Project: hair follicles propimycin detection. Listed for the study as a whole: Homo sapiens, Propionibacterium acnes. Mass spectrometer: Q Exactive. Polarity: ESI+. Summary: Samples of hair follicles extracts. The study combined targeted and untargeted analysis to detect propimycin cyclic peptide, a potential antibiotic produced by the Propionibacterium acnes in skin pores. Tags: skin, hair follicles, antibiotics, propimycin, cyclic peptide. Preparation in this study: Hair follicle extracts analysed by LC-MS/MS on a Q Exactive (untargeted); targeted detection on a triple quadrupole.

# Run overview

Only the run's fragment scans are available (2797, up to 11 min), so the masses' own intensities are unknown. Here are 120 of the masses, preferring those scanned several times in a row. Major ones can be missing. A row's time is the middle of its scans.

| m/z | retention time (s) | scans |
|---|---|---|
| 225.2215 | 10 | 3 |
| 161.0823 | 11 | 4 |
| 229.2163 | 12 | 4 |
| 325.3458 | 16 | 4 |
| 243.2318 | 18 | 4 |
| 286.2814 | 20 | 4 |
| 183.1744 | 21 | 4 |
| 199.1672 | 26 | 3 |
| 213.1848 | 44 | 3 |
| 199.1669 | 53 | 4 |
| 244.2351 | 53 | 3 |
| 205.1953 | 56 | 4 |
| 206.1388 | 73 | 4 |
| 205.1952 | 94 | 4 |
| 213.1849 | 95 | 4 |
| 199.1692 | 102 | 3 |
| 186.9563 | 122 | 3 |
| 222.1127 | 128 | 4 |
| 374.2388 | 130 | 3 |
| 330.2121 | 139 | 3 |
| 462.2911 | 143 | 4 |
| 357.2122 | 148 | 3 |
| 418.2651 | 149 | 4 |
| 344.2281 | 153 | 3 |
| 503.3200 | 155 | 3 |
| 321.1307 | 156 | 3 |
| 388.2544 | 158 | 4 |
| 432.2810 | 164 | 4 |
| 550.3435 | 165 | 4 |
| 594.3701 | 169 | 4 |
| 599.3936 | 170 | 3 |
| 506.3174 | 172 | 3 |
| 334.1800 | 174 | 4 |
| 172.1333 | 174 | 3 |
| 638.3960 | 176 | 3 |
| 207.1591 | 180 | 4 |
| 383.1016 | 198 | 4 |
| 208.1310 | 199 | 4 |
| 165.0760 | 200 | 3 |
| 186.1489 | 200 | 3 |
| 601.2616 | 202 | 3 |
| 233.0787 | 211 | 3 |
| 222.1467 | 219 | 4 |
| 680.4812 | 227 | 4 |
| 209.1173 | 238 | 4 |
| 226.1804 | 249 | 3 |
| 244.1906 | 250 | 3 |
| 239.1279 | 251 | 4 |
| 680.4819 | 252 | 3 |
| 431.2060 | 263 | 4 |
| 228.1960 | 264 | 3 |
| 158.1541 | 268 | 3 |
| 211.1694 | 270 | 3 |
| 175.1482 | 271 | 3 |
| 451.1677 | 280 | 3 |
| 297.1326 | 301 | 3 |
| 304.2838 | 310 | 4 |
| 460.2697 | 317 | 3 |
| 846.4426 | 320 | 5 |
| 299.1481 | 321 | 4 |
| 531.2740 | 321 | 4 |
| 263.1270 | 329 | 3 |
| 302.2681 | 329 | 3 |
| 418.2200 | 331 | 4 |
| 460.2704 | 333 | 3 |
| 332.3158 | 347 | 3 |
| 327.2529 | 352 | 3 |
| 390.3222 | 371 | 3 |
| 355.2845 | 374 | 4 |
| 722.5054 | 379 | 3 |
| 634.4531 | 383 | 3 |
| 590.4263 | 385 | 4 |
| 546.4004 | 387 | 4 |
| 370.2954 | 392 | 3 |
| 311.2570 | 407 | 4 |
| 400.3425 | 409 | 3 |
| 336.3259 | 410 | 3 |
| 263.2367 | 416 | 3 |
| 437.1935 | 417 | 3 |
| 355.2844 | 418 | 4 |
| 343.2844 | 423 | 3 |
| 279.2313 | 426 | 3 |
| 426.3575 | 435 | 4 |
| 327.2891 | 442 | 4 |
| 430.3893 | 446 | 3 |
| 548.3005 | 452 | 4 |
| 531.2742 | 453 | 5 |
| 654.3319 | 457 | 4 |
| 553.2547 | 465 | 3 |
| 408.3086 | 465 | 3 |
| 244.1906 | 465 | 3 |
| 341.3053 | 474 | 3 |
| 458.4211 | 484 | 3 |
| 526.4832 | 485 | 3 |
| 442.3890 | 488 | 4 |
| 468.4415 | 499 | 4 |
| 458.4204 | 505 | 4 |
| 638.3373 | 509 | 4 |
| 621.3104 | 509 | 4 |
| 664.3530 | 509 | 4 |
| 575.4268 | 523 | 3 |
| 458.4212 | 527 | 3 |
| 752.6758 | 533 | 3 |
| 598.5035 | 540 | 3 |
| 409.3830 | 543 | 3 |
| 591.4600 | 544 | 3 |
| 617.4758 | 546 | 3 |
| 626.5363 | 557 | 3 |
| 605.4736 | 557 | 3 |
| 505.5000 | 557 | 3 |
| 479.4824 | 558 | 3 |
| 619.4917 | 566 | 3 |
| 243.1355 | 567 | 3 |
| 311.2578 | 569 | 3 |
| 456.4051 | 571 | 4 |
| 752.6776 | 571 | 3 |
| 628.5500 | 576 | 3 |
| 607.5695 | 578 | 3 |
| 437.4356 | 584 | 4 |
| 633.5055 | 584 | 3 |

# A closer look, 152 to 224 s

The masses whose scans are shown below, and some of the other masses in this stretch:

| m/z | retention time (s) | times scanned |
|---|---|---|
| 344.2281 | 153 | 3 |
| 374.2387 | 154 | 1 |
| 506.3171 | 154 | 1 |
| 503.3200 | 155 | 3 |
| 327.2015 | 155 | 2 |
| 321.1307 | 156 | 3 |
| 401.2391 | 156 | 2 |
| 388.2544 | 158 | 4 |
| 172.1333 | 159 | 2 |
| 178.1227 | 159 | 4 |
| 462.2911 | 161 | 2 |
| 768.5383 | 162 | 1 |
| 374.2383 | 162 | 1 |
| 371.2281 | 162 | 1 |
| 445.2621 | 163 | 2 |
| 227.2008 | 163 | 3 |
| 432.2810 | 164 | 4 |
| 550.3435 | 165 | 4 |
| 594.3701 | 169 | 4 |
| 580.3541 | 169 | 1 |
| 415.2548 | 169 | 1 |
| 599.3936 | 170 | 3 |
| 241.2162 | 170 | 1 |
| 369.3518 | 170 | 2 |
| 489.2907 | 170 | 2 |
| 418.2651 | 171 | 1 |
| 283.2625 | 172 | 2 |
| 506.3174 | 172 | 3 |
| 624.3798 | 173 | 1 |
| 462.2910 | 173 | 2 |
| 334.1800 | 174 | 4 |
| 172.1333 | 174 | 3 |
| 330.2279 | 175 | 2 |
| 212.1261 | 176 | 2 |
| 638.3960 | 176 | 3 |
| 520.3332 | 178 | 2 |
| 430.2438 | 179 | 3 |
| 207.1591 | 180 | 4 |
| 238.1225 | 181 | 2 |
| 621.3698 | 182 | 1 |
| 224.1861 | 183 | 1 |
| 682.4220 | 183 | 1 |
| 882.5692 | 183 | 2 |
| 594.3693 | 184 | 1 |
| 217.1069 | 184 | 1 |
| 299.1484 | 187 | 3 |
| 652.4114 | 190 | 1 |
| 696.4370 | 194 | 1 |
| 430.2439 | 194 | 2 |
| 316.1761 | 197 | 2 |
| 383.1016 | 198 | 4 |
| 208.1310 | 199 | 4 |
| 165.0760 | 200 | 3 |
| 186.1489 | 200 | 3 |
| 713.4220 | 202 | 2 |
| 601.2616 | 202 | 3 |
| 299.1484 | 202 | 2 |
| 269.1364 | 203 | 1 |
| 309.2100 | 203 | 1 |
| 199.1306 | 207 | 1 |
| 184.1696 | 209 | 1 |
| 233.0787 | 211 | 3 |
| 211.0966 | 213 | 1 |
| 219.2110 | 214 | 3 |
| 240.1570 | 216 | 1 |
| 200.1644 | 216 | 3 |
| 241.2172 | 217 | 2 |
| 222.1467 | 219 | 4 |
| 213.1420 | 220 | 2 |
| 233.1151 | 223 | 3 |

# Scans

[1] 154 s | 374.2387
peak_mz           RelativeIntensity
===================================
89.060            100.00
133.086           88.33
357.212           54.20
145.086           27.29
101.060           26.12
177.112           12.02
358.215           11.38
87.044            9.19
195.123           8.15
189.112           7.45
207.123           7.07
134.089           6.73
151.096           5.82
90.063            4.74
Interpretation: C15H36NO9+; most likely C15H32O9 as [M+NH4]+. No structure assigned. Confidence 1.00. Class: Glycerolipids.
Peaks: 87.044 C4H7O2+; 89.060 C4H9O2+; 101.060 C5H9O2+; 133.086 C6H13O3+; 145.086 C7H13O3+; 151.096 C6H15O4+; 177.112 C8H17O4+; 189.112 C9H17O4+; 195.123 C8H19O5+; 357.212 C15H33O9+ (loss of NH3)
Candidates for C15H32O9 [M+NH4]+, with the chance of each: 1,3-bis[2-[2-(2-hydroxyethoxy)ethoxy]ethoxy]propan-2-ol, OCCOCCOCCOCC(O)COCCOCCOCCO, p=0.10; OCCOCCOCCOCCOCC(O)COCCOCCO (in silico), p=0.05; none of these, p=0.85

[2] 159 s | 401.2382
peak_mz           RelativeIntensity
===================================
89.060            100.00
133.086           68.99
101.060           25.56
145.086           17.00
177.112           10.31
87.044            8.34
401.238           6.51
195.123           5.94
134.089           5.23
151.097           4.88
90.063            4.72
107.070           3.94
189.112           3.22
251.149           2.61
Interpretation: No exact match. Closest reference: Nonaethylene glycol, OCCOCCOCCOCCOCCOCCOCCOCCOCCO ([M+H]+ 415.2538), shifted by -14.0157 (-CH2). Likely C17H36O10, observed as [M+H]+. The scaffold is a hypothesis.
Peaks: 87.044 C4H7O2+; 89.060 C4H9O2+; 107.070 C4H11O3+; 133.086 C6H13O3+; 177.112 C8H17O4+; 195.123 C8H19O5+; 251.149 C11H23O6+; 401.238 C17H37O10+ (precursor)

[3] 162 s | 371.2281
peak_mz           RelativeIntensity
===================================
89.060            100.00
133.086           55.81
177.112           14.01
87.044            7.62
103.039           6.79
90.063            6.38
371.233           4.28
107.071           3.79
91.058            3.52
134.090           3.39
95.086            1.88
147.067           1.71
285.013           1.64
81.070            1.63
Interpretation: [M+H]+ of C16H34O9: Octaethylene glycol, OCCOCCOCCOCCOCCOCCOCCOCCO. Confidence 0.91. Class: Organooxygen compounds.
Peaks: 87.044 C4H7O2+; 89.060 C4H9O2+; 103.039 C4H7O3+; 133.086 C6H13O3+; 177.112 C8H17O4+
Candidates for C16H34O9 [M+H]+, with the chance of each: Octaethylene glycol, OCCOCCOCCOCCOCCOCCOCCOCCO, p=0.91; none of these, p=0.09

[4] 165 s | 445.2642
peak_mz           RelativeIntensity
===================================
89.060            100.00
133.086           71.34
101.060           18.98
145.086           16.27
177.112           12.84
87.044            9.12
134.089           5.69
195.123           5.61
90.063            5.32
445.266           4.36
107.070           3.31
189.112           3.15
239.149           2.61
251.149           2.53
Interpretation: C19H41O11+; most likely C19H40O11 as [M+H]+. No structure assigned. Confidence 0.98. Class: Glycerolipids.
Peaks: 87.044 C4H7O2+; 89.060 C4H9O2+; 101.060 C5H9O2+; 133.086 C6H13O3+; 145.086 C7H13O3+; 177.112 C8H17O4+; 195.123 C8H19O5+; 445.266 C19H41O11+ (precursor)

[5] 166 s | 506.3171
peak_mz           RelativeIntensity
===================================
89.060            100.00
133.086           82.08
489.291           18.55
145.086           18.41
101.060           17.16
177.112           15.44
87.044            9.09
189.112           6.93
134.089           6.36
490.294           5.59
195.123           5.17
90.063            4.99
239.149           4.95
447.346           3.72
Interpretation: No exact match. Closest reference: undecaethylene glycol, OCCOCCOCCOCCOCCOCCOCCOCCOCCOCCOCCO ([M+NH4]+ 520.3328), shifted by -14.0157 (-CH2). Ion C21H48NO12+, neutral C21H44O12. Likely change: one CH2 fewer (demethylated form or lower homolog). Treat the relationship as a lead only.
Peaks: 87.044 C4H7O2+; 89.060 C4H9O2+; 133.086 C6H13O3+; 177.112 C8H17O4+; 489.291 C21H45O12+ (loss of NH3)

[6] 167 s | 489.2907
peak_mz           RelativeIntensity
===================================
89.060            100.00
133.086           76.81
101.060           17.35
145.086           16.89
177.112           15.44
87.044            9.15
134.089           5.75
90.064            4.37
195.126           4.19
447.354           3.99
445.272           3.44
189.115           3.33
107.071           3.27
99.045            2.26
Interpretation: Appears at about the same time as scan 5, and the two masses fit one molecule, C21H44O12, as [M+NH4]+ there and [M+H]+ here. So this ion is probably C21H45O12+.
Peaks: 87.044 C4H7O2+; 89.060 C4H9O2+; 101.060 C5H9O2+; 133.086 C6H13O3+; 145.086 C7H13O3+; 177.112 C8H17O4+
Candidates for C21H44O12 [M+H]+, with the chance of each: OCCOCCOCCOCCOCCOCCOCC(O)COCCOCCOCCO (in silico), p=0.06; OCCOCCOCCOCCOCCOCC(O)COCCOCCOCCOCCO (in silico), p=0.04; none of these, p=0.90

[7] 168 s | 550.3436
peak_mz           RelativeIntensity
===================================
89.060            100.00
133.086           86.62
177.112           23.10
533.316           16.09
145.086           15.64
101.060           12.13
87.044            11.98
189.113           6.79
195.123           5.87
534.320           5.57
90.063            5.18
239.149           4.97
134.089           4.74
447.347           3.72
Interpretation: Tentatively OCCOCCOCCOCC(COCCOCCO)(COCCOCCO)COCCOCCO or a related isomer (C23H48O13, [M+NH4]+). Confidence 0.51.
Peaks: 87.044 C4H7O2+; 89.060 C4H9O2+; 101.060 C5H9O2+; 133.086 C6H13O3+; 145.086 C7H13O3+; 177.112 C8H17O4+; 189.113 C9H17O4+; 195.123 C8H19O5+; 239.149 C10H23O6+; 533.316 C23H49O13+ (loss of NH3)

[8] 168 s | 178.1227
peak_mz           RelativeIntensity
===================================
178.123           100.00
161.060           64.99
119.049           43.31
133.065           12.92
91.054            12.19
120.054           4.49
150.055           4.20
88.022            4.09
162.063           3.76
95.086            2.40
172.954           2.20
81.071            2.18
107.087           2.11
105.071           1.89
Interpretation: Composition C11H16NO+; not identified further. Confidence 1.00.
Peaks: 91.054 C7H7+ (loss of C4H9NO); 119.049 C8H7O+ (loss of C3H9N); 133.065 C9H9O+ (loss of C2H7N); 178.123 C11H16NO+ (precursor)

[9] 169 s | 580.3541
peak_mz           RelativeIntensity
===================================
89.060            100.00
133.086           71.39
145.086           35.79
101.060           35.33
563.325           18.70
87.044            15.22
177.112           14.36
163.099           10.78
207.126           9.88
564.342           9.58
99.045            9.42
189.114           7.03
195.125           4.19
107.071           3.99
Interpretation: C24H54NO14+; most likely C24H50O14 as [M+NH4]+. No structure assigned. Confidence 0.98.
Peaks: 87.044 C4H7O2+; 89.060 C4H9O2+; 101.060 C5H9O2+; 133.086 C6H13O3+; 145.086 C7H13O3+; 163.099 C10H13NO+•; 177.112 C8H17O4+; 563.325 C24H51O14+ (loss of NH3)
Candidates for C24H50O14 [M+NH4]+, with the chance of each: OCCOCCOCCOCCOCC(O)COCCOCC(O)COCCOCCOCCOCCO (in silico), p=0.12; none of these, p=0.88

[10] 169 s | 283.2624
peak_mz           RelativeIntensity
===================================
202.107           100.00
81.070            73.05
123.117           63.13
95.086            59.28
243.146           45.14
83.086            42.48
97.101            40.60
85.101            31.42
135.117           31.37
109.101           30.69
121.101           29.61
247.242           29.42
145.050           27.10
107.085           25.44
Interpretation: Composition C18H35O2+; not identified further. Confidence 1.00.
Peaks: 81.070 C6H9+; 83.086 C6H11+; 85.101 C6H13+; 95.086 C7H11+; 97.101 C7H13+; 107.085 C8H11+; 109.101 C8H13+; 247.242 C18H31+ (loss of 2 H2O)

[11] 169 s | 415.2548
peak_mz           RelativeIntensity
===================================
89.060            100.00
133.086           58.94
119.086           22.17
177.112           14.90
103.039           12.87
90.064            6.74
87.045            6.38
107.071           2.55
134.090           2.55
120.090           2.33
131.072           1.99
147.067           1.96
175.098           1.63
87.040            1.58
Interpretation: Level 3: C18H38O10 | [M+H]+ | Nonaethylene glycol or isomer | OCCOCCOCCOCCOCCOCCOCCOCCOCCO. (Organic oxygen compounds / Organooxygen compounds).
Peaks: 87.045 C4H7O2+; 89.060 C4H9O2+; 133.086 C6H13O3+; 177.112 C8H17O4+

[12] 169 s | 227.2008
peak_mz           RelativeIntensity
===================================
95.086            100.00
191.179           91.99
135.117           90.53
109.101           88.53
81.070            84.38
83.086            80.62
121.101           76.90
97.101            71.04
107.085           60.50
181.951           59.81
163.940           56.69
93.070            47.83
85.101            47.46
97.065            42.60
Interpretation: Mass differences fit 2 H2O to 191.179. Fragments with one fitting formula: 109.101 C8H13+, 97.101 C7H13+, 95.086 C7H11+, 85.101 C6H13+, 83.086 C6H11+, 81.070 C6H9+.

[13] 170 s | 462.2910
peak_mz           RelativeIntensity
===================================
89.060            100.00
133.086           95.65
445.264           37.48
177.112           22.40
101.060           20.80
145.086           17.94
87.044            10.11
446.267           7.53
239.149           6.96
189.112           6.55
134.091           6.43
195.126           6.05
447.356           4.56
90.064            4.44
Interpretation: C19H44NO11+; most likely C19H40O11 as [M+NH4]+. No structure assigned. Confidence 0.95.
Peaks: 87.044 C4H7O2+; 89.060 C4H9O2+; 101.060 C5H9O2+; 133.086 C6H13O3+; 145.086 C7H13O3+; 177.112 C8H17O4+; 189.112 C9H17O4+; 239.149 C10H23O6+; 445.264 C19H41O11+ (loss of NH3)
Candidates for C19H40O11 [M+NH4]+, with the chance of each: OCCOCCOCCOCCOCCOCCOCCOCCOCC(O)CO (in silico), p=0.08; OCCOCCOCCOCCOCCOCCOCCOCCOCCOCO, p=0.03; none of these, p=0.89

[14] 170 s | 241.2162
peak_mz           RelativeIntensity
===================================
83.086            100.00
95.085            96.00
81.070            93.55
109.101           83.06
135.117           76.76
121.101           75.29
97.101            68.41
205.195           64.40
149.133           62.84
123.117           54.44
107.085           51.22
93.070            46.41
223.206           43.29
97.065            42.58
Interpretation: C15H29O2+; most likely C15H28O2 as [M+H]+. No structure assigned. Confidence 0.85.
Peaks: 81.070 C6H9+; 83.086 C6H11+; 93.070 C7H9+; 95.085 C7H11+; 97.065 C6H9O+; 97.101 C7H13+; 107.085 C8H11+; 109.101 C8H13+; 205.195 C15H25+ (loss of 2 H2O); 223.206 C15H27O+ (loss of H2O)

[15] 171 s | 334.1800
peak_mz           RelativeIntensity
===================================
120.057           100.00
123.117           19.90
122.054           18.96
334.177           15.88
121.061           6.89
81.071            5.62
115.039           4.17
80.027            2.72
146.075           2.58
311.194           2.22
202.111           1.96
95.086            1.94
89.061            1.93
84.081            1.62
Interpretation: C16H29ClNO4+; most likely C16H28ClNO4 as [M+H]+. No structure assigned. Confidence 0.76.
Peaks: 81.071 C6H9+; 115.039 C5H7O3+; 120.057 C5H11ClN+; 334.177 C16H29ClNO4+ (precursor)
Candidates for C16H28ClNO4 [M+H]+, with the chance of each: CC1(C)CC(OC(=O)CCCC(=O)O)CC(C)(C)N1CCCl (in silico), p=0.14; none of these, p=0.86

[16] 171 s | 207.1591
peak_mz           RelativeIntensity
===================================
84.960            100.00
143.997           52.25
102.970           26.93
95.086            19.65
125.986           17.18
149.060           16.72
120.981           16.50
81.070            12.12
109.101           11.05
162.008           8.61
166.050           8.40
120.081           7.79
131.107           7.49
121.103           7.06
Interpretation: Ion formula probably C10H23O4+. Much of the strong signal is not assigned to this ion.

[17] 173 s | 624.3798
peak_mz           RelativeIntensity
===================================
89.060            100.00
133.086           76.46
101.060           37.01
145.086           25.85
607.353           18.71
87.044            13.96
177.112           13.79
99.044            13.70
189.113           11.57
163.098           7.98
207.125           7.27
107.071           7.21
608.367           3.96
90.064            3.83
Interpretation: C26H58NO15+; most likely C26H54O15 as [M+NH4]+. No structure assigned. Confidence 0.96.
Peaks: 87.044 C4H7O2+; 89.060 C4H9O2+; 99.044 C5H7O2+; 101.060 C5H9O2+; 107.071 C4H11O3+; 133.086 C6H13O3+; 145.086 C7H13O3+; 177.112 C8H17O4+; 189.113 C9H17O4+; 607.353 C26H55O15+ (loss of NH3)

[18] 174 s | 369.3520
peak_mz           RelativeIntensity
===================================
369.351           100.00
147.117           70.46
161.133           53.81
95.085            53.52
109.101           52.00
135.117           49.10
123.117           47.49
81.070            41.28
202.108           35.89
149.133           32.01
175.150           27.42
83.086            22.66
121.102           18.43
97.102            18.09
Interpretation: Fragments with one fitting formula: 161.133 C12H17+, 149.133 C11H17+, 147.117 C11H15+, 109.101 C8H13+, 97.102 C7H13+, 95.085 C7H11+, 83.086 C6H11+, 81.070 C6H9+.

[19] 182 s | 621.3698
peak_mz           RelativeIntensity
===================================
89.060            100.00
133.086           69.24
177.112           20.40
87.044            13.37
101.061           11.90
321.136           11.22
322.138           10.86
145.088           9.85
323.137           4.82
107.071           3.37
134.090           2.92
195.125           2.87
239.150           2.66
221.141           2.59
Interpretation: Composition C27H57O15+; not identified further. This ion alone may not settle the call. Confidence 0.95.
Peaks: 87.044 C4H7O2+; 89.060 C4H9O2+; 133.086 C6H13O3+; 177.112 C8H17O4+

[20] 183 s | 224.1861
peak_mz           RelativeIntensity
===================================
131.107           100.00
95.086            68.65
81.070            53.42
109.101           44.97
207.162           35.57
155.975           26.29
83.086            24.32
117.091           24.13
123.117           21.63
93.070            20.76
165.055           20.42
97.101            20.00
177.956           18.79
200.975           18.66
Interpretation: C10H26NO4+; most likely C10H22O4 as [M+NH4]+. No structure assigned. Confidence 0.93.
Peaks: 81.070 C6H9+; 83.086 C6H11+; 93.070 C7H9+; 95.086 C7H11+; 97.101 C7H13+; 109.101 C8H13+; 117.091 C6H13O2+; 131.107 C7H15O2+

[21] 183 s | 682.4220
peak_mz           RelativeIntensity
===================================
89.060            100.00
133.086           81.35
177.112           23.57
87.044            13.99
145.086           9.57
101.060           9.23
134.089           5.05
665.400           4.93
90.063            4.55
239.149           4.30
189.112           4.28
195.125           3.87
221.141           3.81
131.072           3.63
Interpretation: Level 3: related to the [M+NH4]+ ion of HO-PEG14-OH, OCCOCCOCCOCCOCCOCCOCCOCCOCCOCCOCCOCCOCCOCCO, with +CH2O (+30.0106 Da). So [M+NH4]+ of C29H60O16. The link is tentative.
Peaks: 87.044 C4H7O2+; 89.060 C4H9O2+; 133.086 C6H13O3+; 177.112 C8H17O4+

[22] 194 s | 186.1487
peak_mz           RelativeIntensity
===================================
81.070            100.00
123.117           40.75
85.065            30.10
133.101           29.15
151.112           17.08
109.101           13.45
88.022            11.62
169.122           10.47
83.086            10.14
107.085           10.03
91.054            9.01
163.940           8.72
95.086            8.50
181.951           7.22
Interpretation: Composition C10H20NO2+; not identified further. Confidence 1.00.
Peaks: 81.070 C6H9+; 83.086 C6H11+; 85.065 C5H9O+; 91.054 C7H7+; 95.086 C7H11+ (loss of C3H9NO2); 107.085 C8H11+; 109.101 C8H13+ (loss of C2H7NO2); 133.101 C10H13+ (loss of 2 H2O + NH3); 151.112 C10H15O+ (loss of H2O + NH3); 169.122 C10H17O2+ (loss of NH3)

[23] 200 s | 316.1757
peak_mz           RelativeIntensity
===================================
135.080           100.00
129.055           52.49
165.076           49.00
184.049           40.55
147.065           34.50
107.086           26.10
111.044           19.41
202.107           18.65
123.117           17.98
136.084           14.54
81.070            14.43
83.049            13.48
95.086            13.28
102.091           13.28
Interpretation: C15H26NO6+; most likely C15H22O6 as [M+NH4]+. No structure assigned. Confidence 0.99.
Peaks: 81.070 C6H9+; 83.049 C5H7O+; 95.086 C7H11+; 107.086 C8H11+; 111.044 C6H7O2+; 129.055 C6H9O3+; 135.080 C9H11O+; 147.065 C6H11O4+; 165.076 C6H13O5+; 202.107 C9H16NO4+

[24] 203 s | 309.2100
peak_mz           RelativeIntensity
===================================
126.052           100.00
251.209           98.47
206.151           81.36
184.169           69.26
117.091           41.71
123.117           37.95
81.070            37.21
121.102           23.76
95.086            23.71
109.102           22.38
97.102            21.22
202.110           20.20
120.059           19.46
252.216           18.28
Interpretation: Fragments with one fitting formula: 97.102 C7H13+, 95.086 C7H11+, 81.070 C6H9+.

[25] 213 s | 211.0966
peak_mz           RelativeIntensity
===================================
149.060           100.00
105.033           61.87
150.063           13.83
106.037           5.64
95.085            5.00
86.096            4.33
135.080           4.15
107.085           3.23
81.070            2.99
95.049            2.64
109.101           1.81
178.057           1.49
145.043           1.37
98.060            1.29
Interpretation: [M+H]+ of C11H14O4, probably 2-(2-Hydroxyethoxy)ethyl benzoate, O=C(OCCOCCO)c1ccccc1. Confidence 0.75. Class: Benzene and substituted derivatives.
Peaks: 95.085 C7H11+; 105.033 C7H5O+ benzoyl; 135.080 C9H11O+ (loss of C2H4O3); 149.060 C9H9O2+ (loss of C2H6O2)
Candidates for C11H14O4 [M+H]+, with the chance of each: 2-(2-Hydroxyethoxy)ethyl benzoate, O=C(OCCOCCO)c1ccccc1, p=0.75; none of these, p=0.25

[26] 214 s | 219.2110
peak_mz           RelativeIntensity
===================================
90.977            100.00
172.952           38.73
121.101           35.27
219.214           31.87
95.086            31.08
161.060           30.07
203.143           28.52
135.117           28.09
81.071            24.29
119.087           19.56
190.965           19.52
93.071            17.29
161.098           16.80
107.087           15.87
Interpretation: Ion formula probably C16H27+.

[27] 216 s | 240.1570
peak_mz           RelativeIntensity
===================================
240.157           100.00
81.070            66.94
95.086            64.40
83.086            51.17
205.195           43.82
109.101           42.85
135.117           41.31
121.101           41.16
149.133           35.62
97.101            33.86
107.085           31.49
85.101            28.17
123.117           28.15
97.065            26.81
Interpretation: Fragments with one fitting formula: 97.101 C7H13+, 85.101 C6H13+, 83.086 C6H11+. Formula candidates: C11H23NNaO3+ 0.12.

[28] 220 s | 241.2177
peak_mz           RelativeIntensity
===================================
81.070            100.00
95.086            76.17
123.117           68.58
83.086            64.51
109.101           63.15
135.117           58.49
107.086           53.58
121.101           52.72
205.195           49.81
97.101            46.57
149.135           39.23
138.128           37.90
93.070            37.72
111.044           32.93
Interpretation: C15H29O2+; most likely C15H28O2 as [M+H]+. No structure assigned. Confidence 0.85.
Peaks: 81.070 C6H9+; 83.086 C6H11+; 93.070 C7H9+; 95.086 C7H11+; 97.101 C7H13+; 107.086 C8H11+; 109.101 C8H13+; 205.195 C15H25+ (loss of 2 H2O)

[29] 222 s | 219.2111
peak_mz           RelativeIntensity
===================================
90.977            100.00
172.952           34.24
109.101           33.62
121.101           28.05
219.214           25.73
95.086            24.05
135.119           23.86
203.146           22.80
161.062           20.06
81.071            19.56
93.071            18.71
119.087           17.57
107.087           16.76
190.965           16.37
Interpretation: Composition C16H27+; not identified further. This ion alone may not settle the call.

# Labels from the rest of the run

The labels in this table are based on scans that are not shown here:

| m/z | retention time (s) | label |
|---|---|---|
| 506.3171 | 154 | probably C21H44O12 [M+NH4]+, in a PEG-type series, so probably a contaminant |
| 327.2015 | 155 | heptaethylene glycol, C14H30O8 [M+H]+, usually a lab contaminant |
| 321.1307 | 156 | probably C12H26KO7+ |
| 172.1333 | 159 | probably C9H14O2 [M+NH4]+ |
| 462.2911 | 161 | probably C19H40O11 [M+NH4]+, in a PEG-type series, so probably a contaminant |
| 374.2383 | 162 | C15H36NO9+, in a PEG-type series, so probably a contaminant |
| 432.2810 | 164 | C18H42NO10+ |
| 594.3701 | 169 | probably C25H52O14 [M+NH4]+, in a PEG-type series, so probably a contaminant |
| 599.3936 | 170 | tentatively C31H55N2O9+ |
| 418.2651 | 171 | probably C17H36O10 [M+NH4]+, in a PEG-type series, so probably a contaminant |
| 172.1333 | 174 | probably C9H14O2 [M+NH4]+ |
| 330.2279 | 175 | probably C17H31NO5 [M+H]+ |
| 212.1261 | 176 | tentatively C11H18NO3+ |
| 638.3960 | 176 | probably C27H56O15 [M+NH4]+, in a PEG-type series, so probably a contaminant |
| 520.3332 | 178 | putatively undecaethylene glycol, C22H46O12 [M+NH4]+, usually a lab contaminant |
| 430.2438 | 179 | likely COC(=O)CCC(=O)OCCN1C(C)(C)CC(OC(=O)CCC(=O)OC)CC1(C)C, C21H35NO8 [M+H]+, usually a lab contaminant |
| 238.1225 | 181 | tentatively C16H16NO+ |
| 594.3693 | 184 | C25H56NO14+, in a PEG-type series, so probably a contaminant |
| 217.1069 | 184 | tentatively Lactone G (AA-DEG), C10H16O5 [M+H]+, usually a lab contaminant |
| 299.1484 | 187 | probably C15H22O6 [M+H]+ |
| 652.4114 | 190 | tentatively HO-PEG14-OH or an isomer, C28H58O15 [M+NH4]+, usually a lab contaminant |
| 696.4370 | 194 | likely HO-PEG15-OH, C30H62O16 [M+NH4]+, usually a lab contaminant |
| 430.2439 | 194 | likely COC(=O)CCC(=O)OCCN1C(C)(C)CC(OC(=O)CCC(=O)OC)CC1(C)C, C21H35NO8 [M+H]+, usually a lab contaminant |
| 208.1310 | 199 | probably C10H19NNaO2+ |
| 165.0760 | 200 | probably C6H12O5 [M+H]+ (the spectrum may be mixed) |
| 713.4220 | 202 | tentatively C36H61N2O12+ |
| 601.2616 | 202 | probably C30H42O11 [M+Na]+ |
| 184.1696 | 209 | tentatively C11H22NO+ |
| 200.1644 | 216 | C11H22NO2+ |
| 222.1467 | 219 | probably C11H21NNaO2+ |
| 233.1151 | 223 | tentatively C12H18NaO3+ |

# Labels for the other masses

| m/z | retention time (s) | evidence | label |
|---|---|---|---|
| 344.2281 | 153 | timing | probably [M+NH4]+ of the molecule that gives 327.2015 (heptaethylene glycol), usually a lab contaminant |
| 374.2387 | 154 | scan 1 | probably C15H32O9 [M+NH4]+, in a PEG-type series, so probably a contaminant |
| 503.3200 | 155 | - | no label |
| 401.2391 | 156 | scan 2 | probably C17H36O10 [M+H]+ |
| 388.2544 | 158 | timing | probably [M+NH4]+ of the molecule that gives 371.2281 (Octaethylene glycol), usually a lab contaminant |
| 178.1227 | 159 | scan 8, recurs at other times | C11H16NO+ (perhaps background, or a peak's tail) |
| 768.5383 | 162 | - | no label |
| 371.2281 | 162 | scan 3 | Octaethylene glycol, C16H34O9 [M+H]+, usually a lab contaminant |
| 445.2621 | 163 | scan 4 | probably C19H40O11 [M+H]+ |
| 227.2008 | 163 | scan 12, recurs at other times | no label (perhaps background, or a peak's tail) |
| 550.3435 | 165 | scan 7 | tentatively OCCOCCOCCOCC(COCCOCCO)(COCCOCCO)COCCOCCO or an isomer, C23H48O13 [M+NH4]+, usually a lab contaminant |
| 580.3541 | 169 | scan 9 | probably C24H50O14 [M+NH4]+ |
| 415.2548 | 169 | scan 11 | tentatively Nonaethylene glycol or an isomer, C18H38O10 [M+H]+, usually a lab contaminant |
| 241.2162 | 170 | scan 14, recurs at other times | probably C15H28O2 [M+H]+ (perhaps background, or a peak's tail) |
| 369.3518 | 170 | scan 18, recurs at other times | no label (perhaps background, or a peak's tail) |
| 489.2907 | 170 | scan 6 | probably C21H44O12 [M+H]+ |
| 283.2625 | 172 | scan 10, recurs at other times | C18H35O2+ (perhaps background, or a peak's tail) |
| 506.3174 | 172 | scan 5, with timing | probably [M+NH4]+ of the molecule that gives 489.2907 (C21H44O12) |
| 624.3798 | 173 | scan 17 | probably C26H54O15 [M+NH4]+ |
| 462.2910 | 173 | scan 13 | probably C19H40O11 [M+NH4]+, in a PEG-type series, so probably a contaminant |
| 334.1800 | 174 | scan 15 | probably C16H28ClNO4 [M+H]+ |
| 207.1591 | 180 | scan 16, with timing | probably [M+H]+ of the molecule that gives 224.1861 (C10H22O4) |
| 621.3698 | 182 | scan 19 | probably C27H57O15+ |
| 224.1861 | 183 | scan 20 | probably C10H22O4 [M+NH4]+ |
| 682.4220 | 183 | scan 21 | probably C29H60O16 [M+NH4]+, in a PEG-type series, so probably a contaminant |
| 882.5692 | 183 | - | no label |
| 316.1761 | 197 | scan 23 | probably C15H22O6 [M+NH4]+ |
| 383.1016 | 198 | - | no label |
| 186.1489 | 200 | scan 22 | C10H20NO2+ |
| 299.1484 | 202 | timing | probably [M+H]+ of the molecule that gives 316.1761 (C15H22O6) |
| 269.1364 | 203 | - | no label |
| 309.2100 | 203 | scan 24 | no label |
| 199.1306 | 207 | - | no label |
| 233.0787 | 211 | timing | probably [M+Na]+ of the molecule that gives 211.0966 (likely 2-(2-Hydroxyethoxy)ethyl benzoate), usually a lab contaminant |
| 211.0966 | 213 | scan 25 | likely 2-(2-Hydroxyethoxy)ethyl benzoate, C11H14O4 [M+H]+, usually a lab contaminant |
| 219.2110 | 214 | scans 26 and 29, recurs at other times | tentatively C16H27+ (perhaps background, or a peak's tail) |
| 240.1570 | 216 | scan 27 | no label |
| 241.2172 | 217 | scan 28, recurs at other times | probably C15H28O2 [M+H]+ (perhaps background, or a peak's tail) |
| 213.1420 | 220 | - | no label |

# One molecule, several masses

- At 155 s, 2 masses probably come from one molecule, heptaethylene glycol (C14H30O8), usually a lab contaminant: 327.2015 [M+H]+ and 344.2281 [M+NH4]+.
- At 162 s, 2 masses probably come from one molecule, Octaethylene glycol (C16H34O9), usually a lab contaminant: 371.2281 [M+H]+ and 388.2544 [M+NH4]+.
- At 170 s, 2 masses probably come from one molecule, C21H44O12: 489.2907 [M+H]+ and 506.3174 [M+NH4]+.
- At 183 s, 2 masses probably come from one molecule, C10H22O4: 224.1861 [M+NH4]+ and 207.1591 [M+H]+.
- At 197 s, 2 masses probably come from one molecule, C15H22O6: 316.1761 [M+NH4]+ and 299.1484 [M+H]+.
- At 213 s, 2 masses probably come from one molecule, likely 2-(2-Hydroxyethoxy)ethyl benzoate (C11H14O4), usually a lab contaminant: 211.0966 [M+H]+ and 233.0787 [M+Na]+.